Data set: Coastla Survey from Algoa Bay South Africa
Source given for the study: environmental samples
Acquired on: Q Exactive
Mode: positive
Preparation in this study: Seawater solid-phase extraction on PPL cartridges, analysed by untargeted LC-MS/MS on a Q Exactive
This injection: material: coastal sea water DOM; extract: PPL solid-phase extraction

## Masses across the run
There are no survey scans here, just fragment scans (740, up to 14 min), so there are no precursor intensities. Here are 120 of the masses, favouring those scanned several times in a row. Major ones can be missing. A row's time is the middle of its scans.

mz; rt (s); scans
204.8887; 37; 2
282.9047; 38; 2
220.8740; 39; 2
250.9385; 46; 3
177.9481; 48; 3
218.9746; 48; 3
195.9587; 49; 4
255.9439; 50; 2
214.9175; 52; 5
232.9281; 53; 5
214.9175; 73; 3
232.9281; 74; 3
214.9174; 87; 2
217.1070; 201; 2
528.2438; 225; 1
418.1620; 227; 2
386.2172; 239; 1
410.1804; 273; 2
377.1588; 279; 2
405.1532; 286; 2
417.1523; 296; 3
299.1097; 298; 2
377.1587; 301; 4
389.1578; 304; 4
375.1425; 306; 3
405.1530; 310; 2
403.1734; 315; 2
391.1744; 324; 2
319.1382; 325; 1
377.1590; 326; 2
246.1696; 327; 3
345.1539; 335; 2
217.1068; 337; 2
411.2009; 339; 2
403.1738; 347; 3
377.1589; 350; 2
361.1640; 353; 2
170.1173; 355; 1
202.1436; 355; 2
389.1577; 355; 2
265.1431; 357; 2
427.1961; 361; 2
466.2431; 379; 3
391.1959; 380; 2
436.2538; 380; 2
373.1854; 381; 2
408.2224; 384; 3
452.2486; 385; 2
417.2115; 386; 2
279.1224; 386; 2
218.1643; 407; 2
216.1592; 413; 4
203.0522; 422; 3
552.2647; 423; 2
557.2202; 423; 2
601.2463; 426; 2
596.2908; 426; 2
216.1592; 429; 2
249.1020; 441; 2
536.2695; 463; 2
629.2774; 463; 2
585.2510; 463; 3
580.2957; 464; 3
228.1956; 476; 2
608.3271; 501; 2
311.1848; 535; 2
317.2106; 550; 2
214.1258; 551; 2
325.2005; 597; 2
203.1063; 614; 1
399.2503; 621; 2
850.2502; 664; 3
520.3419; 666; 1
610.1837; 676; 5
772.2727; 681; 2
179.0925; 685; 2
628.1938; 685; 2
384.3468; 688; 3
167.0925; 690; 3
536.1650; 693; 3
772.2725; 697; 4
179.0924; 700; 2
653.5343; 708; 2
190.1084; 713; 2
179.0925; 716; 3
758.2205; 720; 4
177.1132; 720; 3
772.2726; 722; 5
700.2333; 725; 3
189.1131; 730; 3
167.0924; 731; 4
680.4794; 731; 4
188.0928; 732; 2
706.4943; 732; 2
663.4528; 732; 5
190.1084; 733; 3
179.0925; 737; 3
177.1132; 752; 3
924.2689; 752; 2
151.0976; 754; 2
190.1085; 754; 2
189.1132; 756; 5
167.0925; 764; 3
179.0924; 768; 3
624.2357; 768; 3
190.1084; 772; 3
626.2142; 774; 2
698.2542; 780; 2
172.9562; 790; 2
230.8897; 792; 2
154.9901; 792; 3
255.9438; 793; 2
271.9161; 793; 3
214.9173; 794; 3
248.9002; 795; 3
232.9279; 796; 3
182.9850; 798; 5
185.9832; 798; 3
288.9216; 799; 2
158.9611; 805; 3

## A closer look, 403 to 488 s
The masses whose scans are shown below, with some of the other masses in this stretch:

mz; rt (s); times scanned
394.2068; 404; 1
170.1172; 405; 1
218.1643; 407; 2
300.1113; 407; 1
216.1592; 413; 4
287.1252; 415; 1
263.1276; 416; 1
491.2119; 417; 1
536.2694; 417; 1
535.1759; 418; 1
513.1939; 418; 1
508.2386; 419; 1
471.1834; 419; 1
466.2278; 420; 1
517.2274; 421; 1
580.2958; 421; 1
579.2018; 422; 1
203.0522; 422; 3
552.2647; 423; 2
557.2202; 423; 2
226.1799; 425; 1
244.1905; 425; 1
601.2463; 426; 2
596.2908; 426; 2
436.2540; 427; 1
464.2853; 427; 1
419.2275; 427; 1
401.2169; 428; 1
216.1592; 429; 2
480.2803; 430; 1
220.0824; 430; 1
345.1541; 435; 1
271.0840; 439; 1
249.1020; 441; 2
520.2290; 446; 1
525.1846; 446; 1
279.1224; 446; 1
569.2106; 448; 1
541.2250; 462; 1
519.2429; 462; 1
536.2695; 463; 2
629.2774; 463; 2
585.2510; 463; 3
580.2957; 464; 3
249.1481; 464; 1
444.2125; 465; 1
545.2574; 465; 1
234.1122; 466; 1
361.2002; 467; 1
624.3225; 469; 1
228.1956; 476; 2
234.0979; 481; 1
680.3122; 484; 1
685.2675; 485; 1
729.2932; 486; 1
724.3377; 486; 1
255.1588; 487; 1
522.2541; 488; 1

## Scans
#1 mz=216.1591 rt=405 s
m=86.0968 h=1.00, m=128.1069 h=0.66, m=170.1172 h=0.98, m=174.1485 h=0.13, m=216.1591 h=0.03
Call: [M+H]+ of C11H21NO3: Ethyl 3-(N-butylacetamido)propionate, CCCCN(CCC(=O)OCC)C(C)=O. Likely class: Carboxylic acids and derivatives.
Chance of each structure for C11H21NO3 [M+H]+:
Ethyl 3-(N-butylacetamido)propionate, CCCCN(CCC(=O)OCC)C(C)=O: 96%
none of these: 4%
Annotated peaks:
86.0968: C5H12N+
128.1069: C7H14NO+ (piece *CN(CCCC)C(C)=O)
170.1172: C9H16NO2+
174.1485: C9H20NO2+
216.1591: C11H22NO3+ precursor

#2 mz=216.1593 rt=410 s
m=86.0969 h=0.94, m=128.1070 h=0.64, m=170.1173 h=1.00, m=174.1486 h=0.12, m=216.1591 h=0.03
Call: [M+H]+ of C11H21NO3: Ethyl 3-(N-butylacetamido)propionate, CCCCN(CCC(=O)OCC)C(C)=O. Likely class: Carboxylic acids and derivatives.
Chance of each structure for C11H21NO3 [M+H]+:
Ethyl 3-(N-butylacetamido)propionate, CCCCN(CCC(=O)OCC)C(C)=O: 96%
none of these: 4%
Annotated peaks:
86.0969: C5H12N+
128.1070: C7H14NO+ (piece *CN(CCCC)C(C)=O)
170.1173: C9H16NO2+
174.1486: C9H20NO2+
216.1591: C11H22NO3+ precursor

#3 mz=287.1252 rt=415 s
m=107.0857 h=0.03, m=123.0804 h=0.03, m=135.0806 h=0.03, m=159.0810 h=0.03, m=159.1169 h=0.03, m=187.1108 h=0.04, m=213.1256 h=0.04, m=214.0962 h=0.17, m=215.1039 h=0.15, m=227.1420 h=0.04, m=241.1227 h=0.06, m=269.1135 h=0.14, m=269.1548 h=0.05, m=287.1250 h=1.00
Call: C15H20NaO4+; most likely C15H20O4 as [M+Na]+. No structure assigned.
Annotated peaks:
107.0857: C8H11+
123.0804: C8H11O+
135.0806: C9H11O+
159.0810: C11H11O+
159.1169: C12H15+
187.1108: C11H16NaO+
213.1256: C13H18NaO+
214.0962: C12H15NaO2+•
215.1039: C12H16NaO2+
287.1250: C15H20NaO4+ precursor

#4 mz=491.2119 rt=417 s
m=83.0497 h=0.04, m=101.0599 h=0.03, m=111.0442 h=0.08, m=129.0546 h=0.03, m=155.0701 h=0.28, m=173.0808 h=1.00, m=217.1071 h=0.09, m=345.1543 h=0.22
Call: C22H35O12+; most likely C22H34O12 as [M+H]+. No structure assigned. Likely class: Carboxylic acids and derivatives.
Chance of each structure for C22H34O12 [M+H]+:
O=C(O)CCCCC(=O)OCCOC(=O)CCCCC(=O)OCCOC(=O)CCCCC(=O)O (in silico): 19%
none of these: 81%
Annotated peaks:
111.0442: C6H7O2+
155.0701: C8H11O3+
173.0808: C8H13O4+
217.1071: C10H17O5+
345.1543: C16H25O8+

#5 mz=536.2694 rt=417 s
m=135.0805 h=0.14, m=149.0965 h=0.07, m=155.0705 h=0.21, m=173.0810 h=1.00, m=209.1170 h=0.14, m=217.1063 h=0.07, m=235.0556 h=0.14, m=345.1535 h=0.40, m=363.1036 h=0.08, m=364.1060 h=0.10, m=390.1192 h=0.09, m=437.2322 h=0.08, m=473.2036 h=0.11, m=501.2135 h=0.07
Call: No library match. No formula scored well. Low-mass fragments fit 155.0705 C8H11O3+, 149.0965 C10H13O+, 135.0805 C9H11O+.

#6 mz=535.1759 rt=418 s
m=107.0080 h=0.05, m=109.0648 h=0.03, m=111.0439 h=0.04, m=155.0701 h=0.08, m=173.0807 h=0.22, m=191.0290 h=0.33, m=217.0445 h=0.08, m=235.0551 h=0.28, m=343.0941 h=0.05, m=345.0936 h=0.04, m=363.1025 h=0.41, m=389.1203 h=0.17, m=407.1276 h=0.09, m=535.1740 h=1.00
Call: Appears at about the same time as scan 4, and the two masses fit one molecule, C22H34O12, as [M+H]+ there and [M+2Na-H]+ here. From this scan alone: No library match. No formula scored well. Neutral losses: C6H10O4 to 389.1203. Low-mass fragments fit 109.0648 C7H9O+.

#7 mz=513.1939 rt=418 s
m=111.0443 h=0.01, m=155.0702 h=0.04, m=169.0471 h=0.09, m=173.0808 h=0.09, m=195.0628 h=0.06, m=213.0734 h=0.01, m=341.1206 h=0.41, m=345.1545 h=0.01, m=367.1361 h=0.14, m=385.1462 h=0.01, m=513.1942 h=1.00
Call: Comes out with scan 4, and the two masses fit one molecule, C22H34O12, as [M+H]+ there and [M+Na]+ here. The ion is then C22H34NaO12+.
Chance of each structure for C22H34O12 [M+Na]+:
O=C(O)CCCCC(=O)OCCOC(=O)CCCCC(=O)OCCOC(=O)CCCCC(=O)O (in silico): 17%
none of these: 83%
Annotated peaks:
155.0702: C8H11O3+
169.0471: C6H10NaO4+
173.0808: C8H13O4+
195.0628: C8H12NaO4+
341.1206: C14H22NaO8+
367.1361: C16H24NaO8+
513.1942: C22H34NaO12+ precursor

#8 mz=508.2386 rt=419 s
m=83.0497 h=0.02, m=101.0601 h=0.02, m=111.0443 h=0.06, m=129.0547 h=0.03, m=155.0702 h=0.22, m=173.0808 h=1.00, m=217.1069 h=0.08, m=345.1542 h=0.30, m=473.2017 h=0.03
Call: Appears at about the same time as scan 4, and together they fit one molecule, C22H34O12, as [M+H]+ there and [M+NH4]+ here. The ion is then C22H38NO12+.
Chance of each structure for C22H34O12 [M+NH4]+:
O=C(O)CCCCC(=O)OCCOC(=O)CCCCC(=O)OCCOC(=O)CCCCC(=O)O (in silico): 19%
bis[2-[2-(4-oxobutanoyloxy)ethoxy]ethyl] hexanedioate, O=CCCC(=O)OCCOCCOC(=O)CCCCC(=O)OCCOCCOC(=O)CCC=O: 3%
none of these: 78%
Annotated peaks:
111.0443: C6H7O2+
155.0702: C8H11O3+
173.0808: C8H13O4+
217.1069: C10H17O5+
345.1542: C16H25O8+

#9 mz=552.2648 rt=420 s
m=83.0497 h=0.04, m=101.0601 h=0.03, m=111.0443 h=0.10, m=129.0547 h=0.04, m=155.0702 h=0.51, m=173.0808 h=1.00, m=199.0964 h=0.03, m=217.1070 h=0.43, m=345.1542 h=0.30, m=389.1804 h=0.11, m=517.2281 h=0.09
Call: C24H42NO13+; most likely C24H38O13 as [M+NH4]+. No structure assigned. Likely class: Carboxylic acids and derivatives.
Chance of each structure for C24H38O13 [M+NH4]+:
O=C(O)CCCCC(=O)OCCOC(=O)CCCCC(=O)OCCOC(=O)CCCCC(=O)OCCO (in silico): 8%
O=C(O)CCCCC(=O)OCCOCCOC(=O)CCCCC(=O)OCCOC(=O)CCCCC(=O)O (in silico): 3%
none of these: 89%
Annotated peaks:
83.0497: C5H7O+
111.0443: C6H7O2+
129.0547: C6H9O3+
155.0702: C8H11O3+
173.0808: C8H13O4+
217.1070: C10H17O5+
345.1542: C16H25O8+
389.1804: C18H29O9+
517.2281: C24H37O12+

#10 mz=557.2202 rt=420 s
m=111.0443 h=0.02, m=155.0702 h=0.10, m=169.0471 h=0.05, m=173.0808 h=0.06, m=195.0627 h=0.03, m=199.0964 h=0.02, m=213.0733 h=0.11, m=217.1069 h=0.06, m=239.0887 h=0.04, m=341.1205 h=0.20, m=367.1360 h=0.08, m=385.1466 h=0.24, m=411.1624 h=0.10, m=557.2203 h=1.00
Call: Elutes with scan 9, and the two masses fit one molecule, C24H38O13, as [M+NH4]+ there and [M+Na]+ here. The ion is then C24H38NaO13+.
Chance of each structure for C24H38O13 [M+Na]+:
O=C(O)CCCCC(=O)OCCOC(=O)CCCCC(=O)OCCOC(=O)CCCCC(=O)OCCO (in silico): 17%
none of these: 83%
Annotated peaks:
111.0443: C6H7O2+
155.0702: C8H11O3+
169.0471: C6H10NaO4+
173.0808: C8H13O4+
195.0627: C8H12NaO4+
199.0964: C10H15O4+
213.0733: C8H14NaO5+
217.1069: C10H17O5+
239.0887: C10H16NaO5+
341.1205: C14H22NaO8+
367.1360: C16H24NaO8+
385.1466: C16H26NaO9+
411.1624: C18H28NaO9+
557.2203: C24H38NaO13+ precursor

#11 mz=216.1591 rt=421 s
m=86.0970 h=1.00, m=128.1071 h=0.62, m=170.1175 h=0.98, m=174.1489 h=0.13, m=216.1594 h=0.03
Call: [M+H]+ of C11H21NO3: Ethyl 3-(N-butylacetamido)propionate, CCCCN(CCC(=O)OCC)C(C)=O. Likely class: Carboxylic acids and derivatives.
Chance of each structure for C11H21NO3 [M+H]+:
Ethyl 3-(N-butylacetamido)propionate, CCCCN(CCC(=O)OCC)C(C)=O: 96%
none of these: 4%
Annotated peaks:
86.0970: C5H12N+
128.1071: C7H14NO+ (piece *CN(CCCC)C(C)=O)
170.1175: C9H16NO2+
174.1489: C9H20NO2+
216.1594: C11H22NO3+ precursor

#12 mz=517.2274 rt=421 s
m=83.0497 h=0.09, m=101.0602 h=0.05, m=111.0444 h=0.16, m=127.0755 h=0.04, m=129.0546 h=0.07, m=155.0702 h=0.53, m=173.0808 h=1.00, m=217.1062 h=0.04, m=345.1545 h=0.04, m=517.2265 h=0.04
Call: Elutes with scan 9, and together they fit one molecule, C24H38O13, as [M+NH4]+ there and [M+H-H2O]+ here. So this ion is probably C24H37O12+.
Annotated peaks:
83.0497: C5H7O+
101.0602: C5H9O2+
111.0444: C6H7O2+
129.0546: C6H9O3+
155.0702: C8H11O3+
173.0808: C8H13O4+
517.2265: C24H37O12+ precursor

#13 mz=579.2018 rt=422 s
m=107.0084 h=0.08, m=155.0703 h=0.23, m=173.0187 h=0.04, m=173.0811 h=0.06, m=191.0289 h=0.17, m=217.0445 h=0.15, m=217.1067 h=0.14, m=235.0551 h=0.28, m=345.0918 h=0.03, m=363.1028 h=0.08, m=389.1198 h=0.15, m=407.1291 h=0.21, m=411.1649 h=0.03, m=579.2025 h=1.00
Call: Appears at about the same time as scan 9, and the two masses fit one molecule, C24H38O13, as [M+NH4]+ there and [M+2Na-H]+ here. Without that clue: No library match. No formula scored well.

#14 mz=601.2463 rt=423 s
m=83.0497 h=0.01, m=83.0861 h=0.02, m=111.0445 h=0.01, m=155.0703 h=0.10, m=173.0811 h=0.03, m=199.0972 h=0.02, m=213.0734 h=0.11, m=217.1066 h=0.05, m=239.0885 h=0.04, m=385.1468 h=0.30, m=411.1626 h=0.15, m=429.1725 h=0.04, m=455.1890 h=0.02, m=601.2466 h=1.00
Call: C26H42NaO14+; most likely C26H42O14 as [M+Na]+. No structure assigned. Likely class: Carboxylic acids and derivatives.
Chance of each structure for C26H42O14 [M+Na]+:
O=C(O)CCCCC(=O)OCCOCCOC(=O)CCCCC(=O)OCCOCCOC(=O)CCCCC(=O)O (in silico): 9%
O=C(CCCCC(=O)OCCOC(=O)CCCCC(=O)OCCOC(=O)CCCCC(=O)OCCO)OCCO (in silico): 3%
none of these: 88%
Annotated peaks:
83.0861: C6H11+
111.0445: C6H7O2+
155.0703: C8H11O3+
173.0811: C8H13O4+
199.0972: C10H15O4+
213.0734: C8H14NaO5+
385.1468: C16H26NaO9+
411.1626: C18H28NaO9+
455.1890: C20H32NaO10+
601.2466: C26H42NaO14+ precursor

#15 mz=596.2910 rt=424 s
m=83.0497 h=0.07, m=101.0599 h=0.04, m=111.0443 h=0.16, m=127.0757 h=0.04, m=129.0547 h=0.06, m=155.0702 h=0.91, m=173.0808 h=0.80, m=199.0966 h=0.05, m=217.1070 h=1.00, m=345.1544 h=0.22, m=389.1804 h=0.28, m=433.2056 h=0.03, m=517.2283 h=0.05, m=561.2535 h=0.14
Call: Comes out with scan 14, and together they fit one molecule, C26H42O14, as [M+Na]+ there and [M+NH4]+ here. The ion is then C26H46NO14+.
Chance of each structure for C26H42O14 [M+NH4]+:
O=C(O)CCCCC(=O)OCCOCCOC(=O)CCCCC(=O)OCCOCCOC(=O)CCCCC(=O)O (in silico): 19%
none of these: 81%
Annotated peaks:
83.0497: C5H7O+
111.0443: C6H7O2+
129.0547: C6H9O3+
155.0702: C8H11O3+
173.0808: C8H13O4+
199.0966: C10H15O4+
217.1070: C10H17O5+
345.1544: C16H25O8+
389.1804: C18H29O9+
517.2283: C24H37O12+

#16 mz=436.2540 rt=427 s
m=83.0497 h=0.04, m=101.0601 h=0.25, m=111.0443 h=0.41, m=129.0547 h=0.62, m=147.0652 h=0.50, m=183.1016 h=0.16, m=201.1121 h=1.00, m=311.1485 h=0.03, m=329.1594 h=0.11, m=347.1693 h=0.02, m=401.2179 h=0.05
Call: Likely (AA-BD)2 linear, O=C(O)CCCCC(=O)OCCCCOC(=O)CCCCC(=O)OCCCCO (C20H34O9, [M+NH4]+). Likely class: Hydroxy acids and derivatives.
Chance of each structure for C20H34O9 [M+NH4]+:
(AA-BD)2 linear, O=C(O)CCCCC(=O)OCCCCOC(=O)CCCCC(=O)OCCCCO: 82%
none of these: 18%
Annotated peaks:
83.0497: C5H7O+
101.0601: C5H9O2+ (piece *CCCCC(=O)O)
111.0443: C6H7O2+
129.0547: C6H9O3+
147.0652: C6H11O4+ (piece *OC(=O)CCCCC(=O)O)
183.1016: C10H15O3+
201.1121: C10H17O4+
401.2179: C20H33O8+

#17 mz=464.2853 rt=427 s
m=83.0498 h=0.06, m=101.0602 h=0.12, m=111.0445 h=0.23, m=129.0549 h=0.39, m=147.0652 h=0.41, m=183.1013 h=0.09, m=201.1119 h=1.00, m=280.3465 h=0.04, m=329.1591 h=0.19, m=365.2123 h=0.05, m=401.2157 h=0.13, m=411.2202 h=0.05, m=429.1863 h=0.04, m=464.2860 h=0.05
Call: C22H42NO9+; most likely C22H38O9 as [M+NH4]+. No structure assigned.
Annotated peaks:
83.0498: C5H7O+
101.0602: C5H9O2+
111.0445: C6H7O2+
129.0549: C6H9O3+
147.0652: C6H11O4+
183.1013: C10H15O3+
201.1119: C10H17O4+
464.2860: C22H42NO9+ precursor

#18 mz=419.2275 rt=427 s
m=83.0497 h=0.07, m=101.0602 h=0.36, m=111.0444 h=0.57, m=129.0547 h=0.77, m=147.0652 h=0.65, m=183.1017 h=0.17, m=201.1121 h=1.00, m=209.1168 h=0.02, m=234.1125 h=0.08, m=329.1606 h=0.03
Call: Appears at about the same time as scan 16, and together they fit one molecule, C20H34O9, as [M+NH4]+ there and [M+H]+ here. C20H34O9, [M+H]+: (AA-BD)2 linear or an isomer (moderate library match). O=C(O)CCCCC(=O)OCCCCOC(=O)CCCCC(=O)OCCCCO.
Annotated peaks:
83.0497: C5H7O+
101.0602: C5H9O2+
111.0444: C6H7O2+
129.0547: C6H9O3+
147.0652: C6H11O4+
183.1017: C10H15O3+
201.1121: C10H17O4+
329.1606: C16H25O7+

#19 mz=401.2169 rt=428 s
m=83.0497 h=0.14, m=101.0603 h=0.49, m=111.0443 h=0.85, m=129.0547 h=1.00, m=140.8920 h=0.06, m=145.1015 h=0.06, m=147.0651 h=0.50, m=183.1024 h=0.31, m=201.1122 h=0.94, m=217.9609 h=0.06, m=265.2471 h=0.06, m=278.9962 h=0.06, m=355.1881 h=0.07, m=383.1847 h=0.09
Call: Appears at about the same time as scan 16, and together they fit one molecule, C20H34O9, as [M+NH4]+ there and [M+H-H2O]+ here. So this ion is probably C20H33O8+.
Annotated peaks:
83.0497: C5H7O+
101.0603: C5H9O2+
111.0443: C6H7O2+
129.0547: C6H9O3+
145.1015: C11H13+
147.0651: C6H11O4+
183.1024: C10H15O3+
201.1122: C10H17O4+

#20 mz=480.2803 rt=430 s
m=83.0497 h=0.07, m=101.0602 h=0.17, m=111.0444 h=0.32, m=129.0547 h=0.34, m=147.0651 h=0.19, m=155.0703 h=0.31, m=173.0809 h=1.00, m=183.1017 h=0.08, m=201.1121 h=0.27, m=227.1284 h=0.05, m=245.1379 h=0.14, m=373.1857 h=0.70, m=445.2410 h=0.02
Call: C22H42NO10+; most likely C22H38O10 as [M+NH4]+. No structure assigned.
Annotated peaks:
83.0497: C5H7O+
101.0602: C5H9O2+
111.0444: C6H7O2+
129.0547: C6H9O3+
147.0651: C6H11O4+
155.0703: C8H11O3+
173.0809: C8H13O4+
183.1017: C10H15O3+
201.1121: C10H17O4+
227.1284: C12H19O4+

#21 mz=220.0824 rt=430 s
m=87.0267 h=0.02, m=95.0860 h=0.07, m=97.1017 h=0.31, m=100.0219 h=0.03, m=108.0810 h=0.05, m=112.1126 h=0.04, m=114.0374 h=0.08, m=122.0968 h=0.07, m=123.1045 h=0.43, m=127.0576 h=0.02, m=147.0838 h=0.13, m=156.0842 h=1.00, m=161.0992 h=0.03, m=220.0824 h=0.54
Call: C9H17NOS2, [M+H]+: 7-Methylsulfinylheptyl isothiocyanate or an isomer (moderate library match). CS(=O)CCCCCCCN=C=S. (Organosulfur compounds / Sulfoxides).
Annotated peaks:
95.0860: C7H11+
97.1017: C7H13+
100.0219: C4H6NS+
108.0810: C7H10N+
112.1126: C7H14N+
114.0374: C5H8NS+
122.0968: C8H12N+
147.0838: C7H15OS+
156.0842: C8H14NS+
220.0824: C9H18NOS2+ precursor

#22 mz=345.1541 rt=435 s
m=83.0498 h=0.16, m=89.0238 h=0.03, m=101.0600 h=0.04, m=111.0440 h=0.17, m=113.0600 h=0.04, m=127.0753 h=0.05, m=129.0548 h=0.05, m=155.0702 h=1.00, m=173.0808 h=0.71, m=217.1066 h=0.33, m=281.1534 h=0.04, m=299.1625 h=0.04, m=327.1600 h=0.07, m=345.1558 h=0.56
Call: The ion is C16H25O8+.
Annotated peaks:
83.0498: C5H7O+
111.0440: C6H7O2+
127.0753: C7H11O2+
129.0548: C6H9O3+
155.0702: C8H11O3+
173.0808: C8H13O4+
345.1558: C16H25O8+ precursor

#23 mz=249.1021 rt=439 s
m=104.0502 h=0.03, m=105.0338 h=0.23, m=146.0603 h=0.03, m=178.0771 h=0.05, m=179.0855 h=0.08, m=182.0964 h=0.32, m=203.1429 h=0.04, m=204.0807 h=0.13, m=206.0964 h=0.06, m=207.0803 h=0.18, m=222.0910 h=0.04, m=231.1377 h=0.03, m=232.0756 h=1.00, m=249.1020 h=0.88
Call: [M+H]+ of C16H12N2O; best candidate, uncertain: 2-cyano-3,3-diphenylprop-2-enamide, N#CC(C(N)=O)=C(c1ccccc1)c1ccccc1.
Chance of each structure for C16H12N2O [M+H]+:
2-cyano-3,3-diphenylprop-2-enamide, N#CC(C(N)=O)=C(c1ccccc1)c1ccccc1: 52%
5-imino-3,4-diphenylpyrrol-2-one, N=C1NC(=O)C(c2ccccc2)=C1c1ccccc1: 3%
none of these: 45%
Annotated peaks:
105.0338: C7H5O+
179.0855: C14H11+
182.0964: C13H12N+
204.0807: C15H10N+
206.0964: C15H12N+
207.0803: C15H11O+
232.0756: C16H10NO+
249.1020: C16H13N2O+ precursor

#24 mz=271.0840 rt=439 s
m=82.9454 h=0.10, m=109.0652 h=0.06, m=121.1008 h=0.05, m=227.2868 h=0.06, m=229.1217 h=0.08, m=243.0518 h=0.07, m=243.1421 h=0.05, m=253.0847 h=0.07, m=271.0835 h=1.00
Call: Appears at about the same time as scan 23, and together they fit one molecule, C16H12N2O, as [M+H]+ there and [M+Na]+ here. So this ion is probably C16H12N2NaO+.

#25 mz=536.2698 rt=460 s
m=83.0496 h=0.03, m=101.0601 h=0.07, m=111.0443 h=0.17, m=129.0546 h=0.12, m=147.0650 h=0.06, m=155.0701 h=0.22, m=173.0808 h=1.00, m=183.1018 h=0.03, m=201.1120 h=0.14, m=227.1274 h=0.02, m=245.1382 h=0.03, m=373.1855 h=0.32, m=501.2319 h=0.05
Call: C24H42NO12+; most likely C24H38O12 as [M+NH4]+. No structure assigned. Likely class: Carboxylic acids and derivatives.
Annotated peaks:
101.0601: C5H9O2+
111.0443: C6H7O2+
129.0546: C6H9O3+
147.0650: C6H11O4+
155.0701: C8H11O3+
173.0808: C8H13O4+
201.1120: C10H17O4+
373.1855: C18H29O8+

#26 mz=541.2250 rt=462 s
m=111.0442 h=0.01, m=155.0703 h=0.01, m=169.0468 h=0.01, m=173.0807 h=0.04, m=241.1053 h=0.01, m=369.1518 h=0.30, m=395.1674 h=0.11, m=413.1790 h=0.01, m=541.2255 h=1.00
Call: Appears at about the same time as scan 25, and together they fit one molecule, C24H38O12, as [M+NH4]+ there and [M+Na]+ here. The ion is then C24H38NaO12+.
Chance of each structure for C24H38O12 [M+Na]+:
O=C(O)CCCCC(=O)OCCOC(=O)CCCCCCC(=O)OCCOC(=O)CCCCC(=O)O (in silico): 15%
none of these: 85%
Annotated peaks:
155.0703: C8H11O3+
173.0807: C8H13O4+
369.1518: C16H26NaO8+
395.1674: C18H28NaO8+
541.2255: C24H38NaO12+ precursor

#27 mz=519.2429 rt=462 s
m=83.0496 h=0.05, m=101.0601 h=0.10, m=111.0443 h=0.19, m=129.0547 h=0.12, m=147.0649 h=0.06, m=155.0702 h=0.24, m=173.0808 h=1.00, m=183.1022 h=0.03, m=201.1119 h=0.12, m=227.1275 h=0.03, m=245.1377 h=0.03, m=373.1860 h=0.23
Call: Elutes with scan 25, and together they fit one molecule, C24H38O12, as [M+NH4]+ there and [M+H]+ here. So this ion is probably C24H39O12+.
Annotated peaks:
83.0496: C5H7O+
101.0601: C5H9O2+
111.0443: C6H7O2+
129.0547: C6H9O3+
147.0649: C6H11O4+
155.0702: C8H11O3+
173.0808: C8H13O4+
201.1119: C10H17O4+
373.1860: C18H29O8+

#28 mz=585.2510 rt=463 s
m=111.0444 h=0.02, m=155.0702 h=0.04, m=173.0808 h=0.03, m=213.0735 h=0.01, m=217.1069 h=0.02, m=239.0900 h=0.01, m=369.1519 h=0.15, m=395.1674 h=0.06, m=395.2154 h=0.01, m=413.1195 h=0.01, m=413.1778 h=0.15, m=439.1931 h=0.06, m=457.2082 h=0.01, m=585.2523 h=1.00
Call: C26H42NaO13+; most likely C26H42O13 as [M+Na]+. No structure assigned.
Annotated peaks:
111.0444: C6H7O2+
155.0702: C8H11O3+
173.0808: C8H13O4+
213.0735: C8H14NaO5+
217.1069: C10H17O5+
239.0900: C10H16NaO5+
369.1519: C16H26NaO8+
395.1674: C18H28NaO8+
413.1778: C18H30NaO9+
457.2082: C22H33O10+
585.2523: C26H42NaO13+ precursor

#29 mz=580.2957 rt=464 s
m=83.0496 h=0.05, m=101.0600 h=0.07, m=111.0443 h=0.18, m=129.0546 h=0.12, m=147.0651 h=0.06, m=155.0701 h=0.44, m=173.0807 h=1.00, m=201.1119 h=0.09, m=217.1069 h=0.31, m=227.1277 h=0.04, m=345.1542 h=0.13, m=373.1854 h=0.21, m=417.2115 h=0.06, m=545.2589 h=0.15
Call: Appears at about the same time as scan 28, and together they fit one molecule, C26H42O13, as [M+Na]+ there and [M+NH4]+ here. The ion is then C26H46NO13+.
Annotated peaks:
83.0496: C5H7O+
101.0600: C5H9O2+
111.0443: C6H7O2+
129.0546: C6H9O3+
147.0651: C6H11O4+
155.0701: C8H11O3+
173.0807: C8H13O4+
201.1119: C10H17O4+
217.1069: C10H17O5+
345.1542: C16H25O8+
373.1854: C18H29O8+
417.2115: C20H33O9+
545.2589: C26H41O12+

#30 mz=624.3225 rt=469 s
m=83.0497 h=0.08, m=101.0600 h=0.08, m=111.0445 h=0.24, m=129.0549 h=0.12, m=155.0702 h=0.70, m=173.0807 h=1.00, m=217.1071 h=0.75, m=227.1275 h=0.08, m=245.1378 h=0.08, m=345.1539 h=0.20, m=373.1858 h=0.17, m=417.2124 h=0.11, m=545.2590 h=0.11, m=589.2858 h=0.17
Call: C28H50NO14+; most likely C28H46O14 as [M+NH4]+. No structure assigned. Likely class: Carboxylic acids and derivatives.
Annotated peaks:
83.0497: C5H7O+
101.0600: C5H9O2+
111.0445: C6H7O2+
129.0549: C6H9O3+
155.0702: C8H11O3+
173.0807: C8H13O4+
217.1071: C10H17O5+
227.1275: C12H19O4+
373.1858: C18H29O8+
417.2124: C20H33O9+
545.2590: C26H41O12+
589.2858: C28H45O13+

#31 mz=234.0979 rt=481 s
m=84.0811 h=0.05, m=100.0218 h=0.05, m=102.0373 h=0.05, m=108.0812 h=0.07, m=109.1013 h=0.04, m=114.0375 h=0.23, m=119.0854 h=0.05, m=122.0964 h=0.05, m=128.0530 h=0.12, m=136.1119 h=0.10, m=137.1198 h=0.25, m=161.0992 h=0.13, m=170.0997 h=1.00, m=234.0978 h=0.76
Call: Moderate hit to 1-isothiocyanato-8-methanesulfinyloctane, CS(=O)CCCCCCCCN=C=S; C10H19NOS2 as [M+H]+. The formula is firmer than the structure. (Sulfoxides).
Annotated peaks:
114.0375: C5H8NS+
119.0854: C9H11+
122.0964: C8H12N+
128.0530: C6H10NS+
136.1119: C9H14N+
161.0992: C8H17OS+
170.0997: C9H16NS+
234.0978: C10H20NOS2+ precursor

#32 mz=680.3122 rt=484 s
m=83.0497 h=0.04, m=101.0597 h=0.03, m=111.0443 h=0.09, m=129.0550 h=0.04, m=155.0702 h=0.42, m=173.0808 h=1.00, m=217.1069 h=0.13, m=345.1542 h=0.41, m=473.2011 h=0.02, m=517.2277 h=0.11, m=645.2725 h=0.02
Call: C30H50NO16+; most likely C30H46O16 as [M+NH4]+. No structure assigned. Likely class: Carboxylic acids and derivatives.
Chance of each structure for C30H46O16 [M+NH4]+:
O=C(O)CCCCC(=O)OCCOC(=O)CCCCC(=O)OCCOC(=O)CCCCC(=O)OCCOC(=O)CCCCC(=O)O (in silico): 19%
none of these: 81%
Annotated peaks:
111.0443: C6H7O2+
155.0702: C8H11O3+
173.0808: C8H13O4+
217.1069: C10H17O5+
345.1542: C16H25O8+
517.2277: C24H37O12+

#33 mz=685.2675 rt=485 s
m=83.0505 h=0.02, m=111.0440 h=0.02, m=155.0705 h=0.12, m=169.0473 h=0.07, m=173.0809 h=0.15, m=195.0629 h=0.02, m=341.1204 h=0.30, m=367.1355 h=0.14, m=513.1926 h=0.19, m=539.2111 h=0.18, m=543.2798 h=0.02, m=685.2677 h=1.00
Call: Appears at about the same time as scan 32, and the two masses fit one molecule, C30H46O16, as [M+NH4]+ there and [M+Na]+ here. The ion is then C30H46NaO16+.
Chance of each structure for C30H46O16 [M+Na]+:
O=C(O)CCCCC(=O)OCCOC(=O)CCCCC(=O)OCCOC(=O)CCCCC(=O)OCCOC(=O)CCCCC(=O)O (in silico): 18%
none of these: 82%
Annotated peaks:
111.0440: C6H7O2+
155.0705: C8H11O3+
169.0473: C6H10NaO4+
173.0809: C8H13O4+
195.0629: C8H12NaO4+
341.1204: C14H22NaO8+
539.2111: C24H36NaO12+
685.2677: C30H46NaO16+ precursor

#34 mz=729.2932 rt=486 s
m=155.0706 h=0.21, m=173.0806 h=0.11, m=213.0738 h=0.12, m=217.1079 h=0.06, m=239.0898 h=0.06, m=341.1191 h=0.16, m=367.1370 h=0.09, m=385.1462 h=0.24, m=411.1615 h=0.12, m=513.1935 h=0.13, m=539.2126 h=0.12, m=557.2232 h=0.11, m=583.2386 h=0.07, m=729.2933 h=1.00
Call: C32H50NaO17+; most likely C32H50O17 as [M+Na]+. No structure assigned. Likely class: Carboxylic acids and derivatives.
Annotated peaks:
155.0706: C8H11O3+
173.0806: C8H13O4+
213.0738: C8H14NaO5+
217.1079: C10H17O5+
239.0898: C10H16NaO5+
341.1191: C23H17O3+
367.1370: C16H24NaO8+
583.2386: C26H40NaO13+
729.2933: C32H50NaO17+ precursor

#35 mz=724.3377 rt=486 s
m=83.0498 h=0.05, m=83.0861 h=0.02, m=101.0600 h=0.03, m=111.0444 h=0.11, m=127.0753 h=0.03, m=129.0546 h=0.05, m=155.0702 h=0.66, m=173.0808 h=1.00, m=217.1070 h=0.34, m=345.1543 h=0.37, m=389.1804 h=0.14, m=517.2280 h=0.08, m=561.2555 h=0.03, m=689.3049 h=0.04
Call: Appears at about the same time as scan 34, and the two masses fit one molecule, C32H50O17, as [M+Na]+ there and [M+NH4]+ here. The ion is then C32H54NO17+.
Annotated peaks:
83.0498: C5H7O+
111.0444: C6H7O2+
129.0546: C6H9O3+
155.0702: C8H11O3+
173.0808: C8H13O4+
217.1070: C10H17O5+
345.1543: C16H25O8+
389.1804: C18H29O9+
517.2280: C24H37O12+

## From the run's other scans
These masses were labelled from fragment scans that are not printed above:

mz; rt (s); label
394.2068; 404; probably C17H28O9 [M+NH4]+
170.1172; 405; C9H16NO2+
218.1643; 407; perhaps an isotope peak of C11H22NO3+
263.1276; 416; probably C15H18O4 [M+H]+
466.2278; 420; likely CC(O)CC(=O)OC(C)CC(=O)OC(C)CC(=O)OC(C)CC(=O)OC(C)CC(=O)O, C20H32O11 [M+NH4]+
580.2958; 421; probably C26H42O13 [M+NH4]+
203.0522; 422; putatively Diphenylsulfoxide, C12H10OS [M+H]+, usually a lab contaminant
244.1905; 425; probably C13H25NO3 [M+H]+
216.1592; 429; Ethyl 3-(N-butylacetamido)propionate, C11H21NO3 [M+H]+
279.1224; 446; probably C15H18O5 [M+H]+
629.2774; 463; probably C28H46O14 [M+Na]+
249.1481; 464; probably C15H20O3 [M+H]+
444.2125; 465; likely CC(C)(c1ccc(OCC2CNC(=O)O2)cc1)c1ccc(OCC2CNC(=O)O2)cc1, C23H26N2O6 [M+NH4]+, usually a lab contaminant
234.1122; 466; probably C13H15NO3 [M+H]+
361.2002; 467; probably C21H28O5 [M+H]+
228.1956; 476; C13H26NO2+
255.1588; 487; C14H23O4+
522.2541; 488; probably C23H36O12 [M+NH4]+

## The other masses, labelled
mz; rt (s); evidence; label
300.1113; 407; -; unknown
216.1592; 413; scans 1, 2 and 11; Ethyl 3-(N-butylacetamido)propionate, C11H21NO3 [M+H]+
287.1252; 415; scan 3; probably C15H20O4 [M+Na]+
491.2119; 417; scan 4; probably C22H34O12 [M+H]+
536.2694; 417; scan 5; unknown
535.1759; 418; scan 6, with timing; probably [M+2Na-H]+ of the molecule that gives 491.2119 (C22H34O12)
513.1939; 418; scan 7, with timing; probably [M+Na]+ of the molecule that gives 491.2119 (C22H34O12)
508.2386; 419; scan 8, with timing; probably [M+NH4]+ of the molecule that gives 491.2119 (C22H34O12)
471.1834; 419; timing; probably [M+Na]+ of the molecule that gives 466.2278 (C20H32O11)
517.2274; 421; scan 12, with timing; probably [M+H-H2O]+ of the molecule that gives 552.2647 (C24H38O13)
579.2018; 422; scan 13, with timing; probably [M+2Na-H]+ of the molecule that gives 552.2647 (C24H38O13)
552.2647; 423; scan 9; probably C24H38O13 [M+NH4]+
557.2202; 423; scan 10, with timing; probably [M+Na]+ of the molecule that gives 552.2647 (C24H38O13)
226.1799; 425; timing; probably [M+H-H2O]+ of the molecule that gives 244.1905 (C13H25NO3)
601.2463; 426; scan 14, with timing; probably [M+Na]+ of the molecule that gives 596.2908 (C26H42O14)
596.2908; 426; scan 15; probably C26H42O14 [M+NH4]+
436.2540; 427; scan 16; likely (AA-BD)2 linear, C20H34O9 [M+NH4]+, usually a lab contaminant
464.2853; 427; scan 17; probably C22H38O9 [M+NH4]+
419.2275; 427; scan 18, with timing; probably [M+H]+ of the molecule that gives 436.2540 (likely (AA-BD)2 linear), usually a lab contaminant
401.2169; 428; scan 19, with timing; probably [M+H-H2O]+ of the molecule that gives 436.2540 (likely (AA-BD)2 linear), usually a lab contaminant
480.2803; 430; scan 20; probably C22H38O10 [M+NH4]+
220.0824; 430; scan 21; tentatively 7-Methylsulfinylheptyl isothiocyanate or an isomer, C9H17NOS2 [M+H]+
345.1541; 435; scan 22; C16H25O8+
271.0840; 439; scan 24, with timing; probably [M+Na]+ of the molecule that gives 249.1020 (tentatively 2-cyano-3,3-diphenylprop-2-enamide)
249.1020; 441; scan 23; tentatively 2-cyano-3,3-diphenylprop-2-enamide, C16H12N2O [M+H]+
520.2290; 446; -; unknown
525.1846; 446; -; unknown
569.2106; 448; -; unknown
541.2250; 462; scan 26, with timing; probably [M+Na]+ of the molecule that gives 519.2429 (C24H38O12)
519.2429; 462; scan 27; probably C24H38O12 [M+H]+
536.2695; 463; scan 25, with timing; probably [M+NH4]+ of the molecule that gives 519.2429 (C24H38O12)
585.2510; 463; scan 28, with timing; probably [M+Na]+ of the molecule that gives 580.2957 (C26H42O13)
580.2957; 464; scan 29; probably C26H42O13 [M+NH4]+
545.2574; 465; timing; probably [M+H-H2O]+ of the molecule that gives 580.2957 (C26H42O13)
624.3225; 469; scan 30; probably C28H46O14 [M+NH4]+
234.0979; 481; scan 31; tentatively 1-isothiocyanato-8-methanesulfinyloctane or an isomer, C10H19NOS2 [M+H]+
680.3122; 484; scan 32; probably C30H46O16 [M+NH4]+
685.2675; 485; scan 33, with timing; probably [M+Na]+ of the molecule that gives 680.3122 (C30H46O16)
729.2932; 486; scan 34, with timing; probably [M+Na]+ of the molecule that gives 724.3377 (C32H50O17)
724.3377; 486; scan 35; probably C32H50O17 [M+NH4]+

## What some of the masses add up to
- At 417 s, 4 masses probably come from one molecule, C22H34O12: 491.2119 [M+H]+, 513.1939 [M+Na]+, 508.2386 [M+NH4]+ and 535.1759 [M+2Na-H]+.
- At 420 s, 2 masses probably come from one molecule, likely CC(O)CC(=O)OC(C)CC(=O)OC(C)CC(=O)OC(C)CC(=O)OC(C)CC(=O)O (C20H32O11): 466.2278 [M+NH4]+ and 471.1834 [M+Na]+.
- At 423 s, 4 masses probably come from one molecule, C24H38O13: 552.2647 [M+NH4]+, 557.2202 [M+Na]+, 517.2274 [M+H-H2O]+ and 579.2018 [M+2Na-H]+.
- At 425 s, 2 masses probably come from one molecule, C13H25NO3: 244.1905 [M+H]+ and 226.1799 [M+H-H2O]+.
- At 426 s, 2 masses probably come from one molecule, C26H42O14: 596.2908 [M+NH4]+ and 601.2463 [M+Na]+.
- At 427 s, 3 masses probably come from one molecule, likely (AA-BD)2 linear (C20H34O9), usually a lab contaminant: 436.2540 [M+NH4]+, 419.2275 [M+H]+ and 401.2169 [M+H-H2O]+.
- At 441 s, 2 masses probably come from one molecule, tentatively 2-cyano-3,3-diphenylprop-2-enamide (C16H12N2O): 249.1020 [M+H]+ and 271.0840 [M+Na]+.
- At 462 s, 3 masses probably come from one molecule, C24H38O12: 519.2429 [M+H]+, 541.2250 [M+Na]+ and 536.2695 [M+NH4]+.
- At 464 s, 3 masses probably come from one molecule, C26H42O13: 580.2957 [M+NH4]+, 585.2510 [M+Na]+ and 545.2574 [M+H-H2O]+.
- At 484 s, 2 masses probably come from one molecule, C30H46O16: 680.3122 [M+NH4]+ and 685.2675 [M+Na]+.
- At 486 s, 2 masses probably come from one molecule, C32H50O17: 724.3377 [M+NH4]+ and 729.2932 [M+Na]+.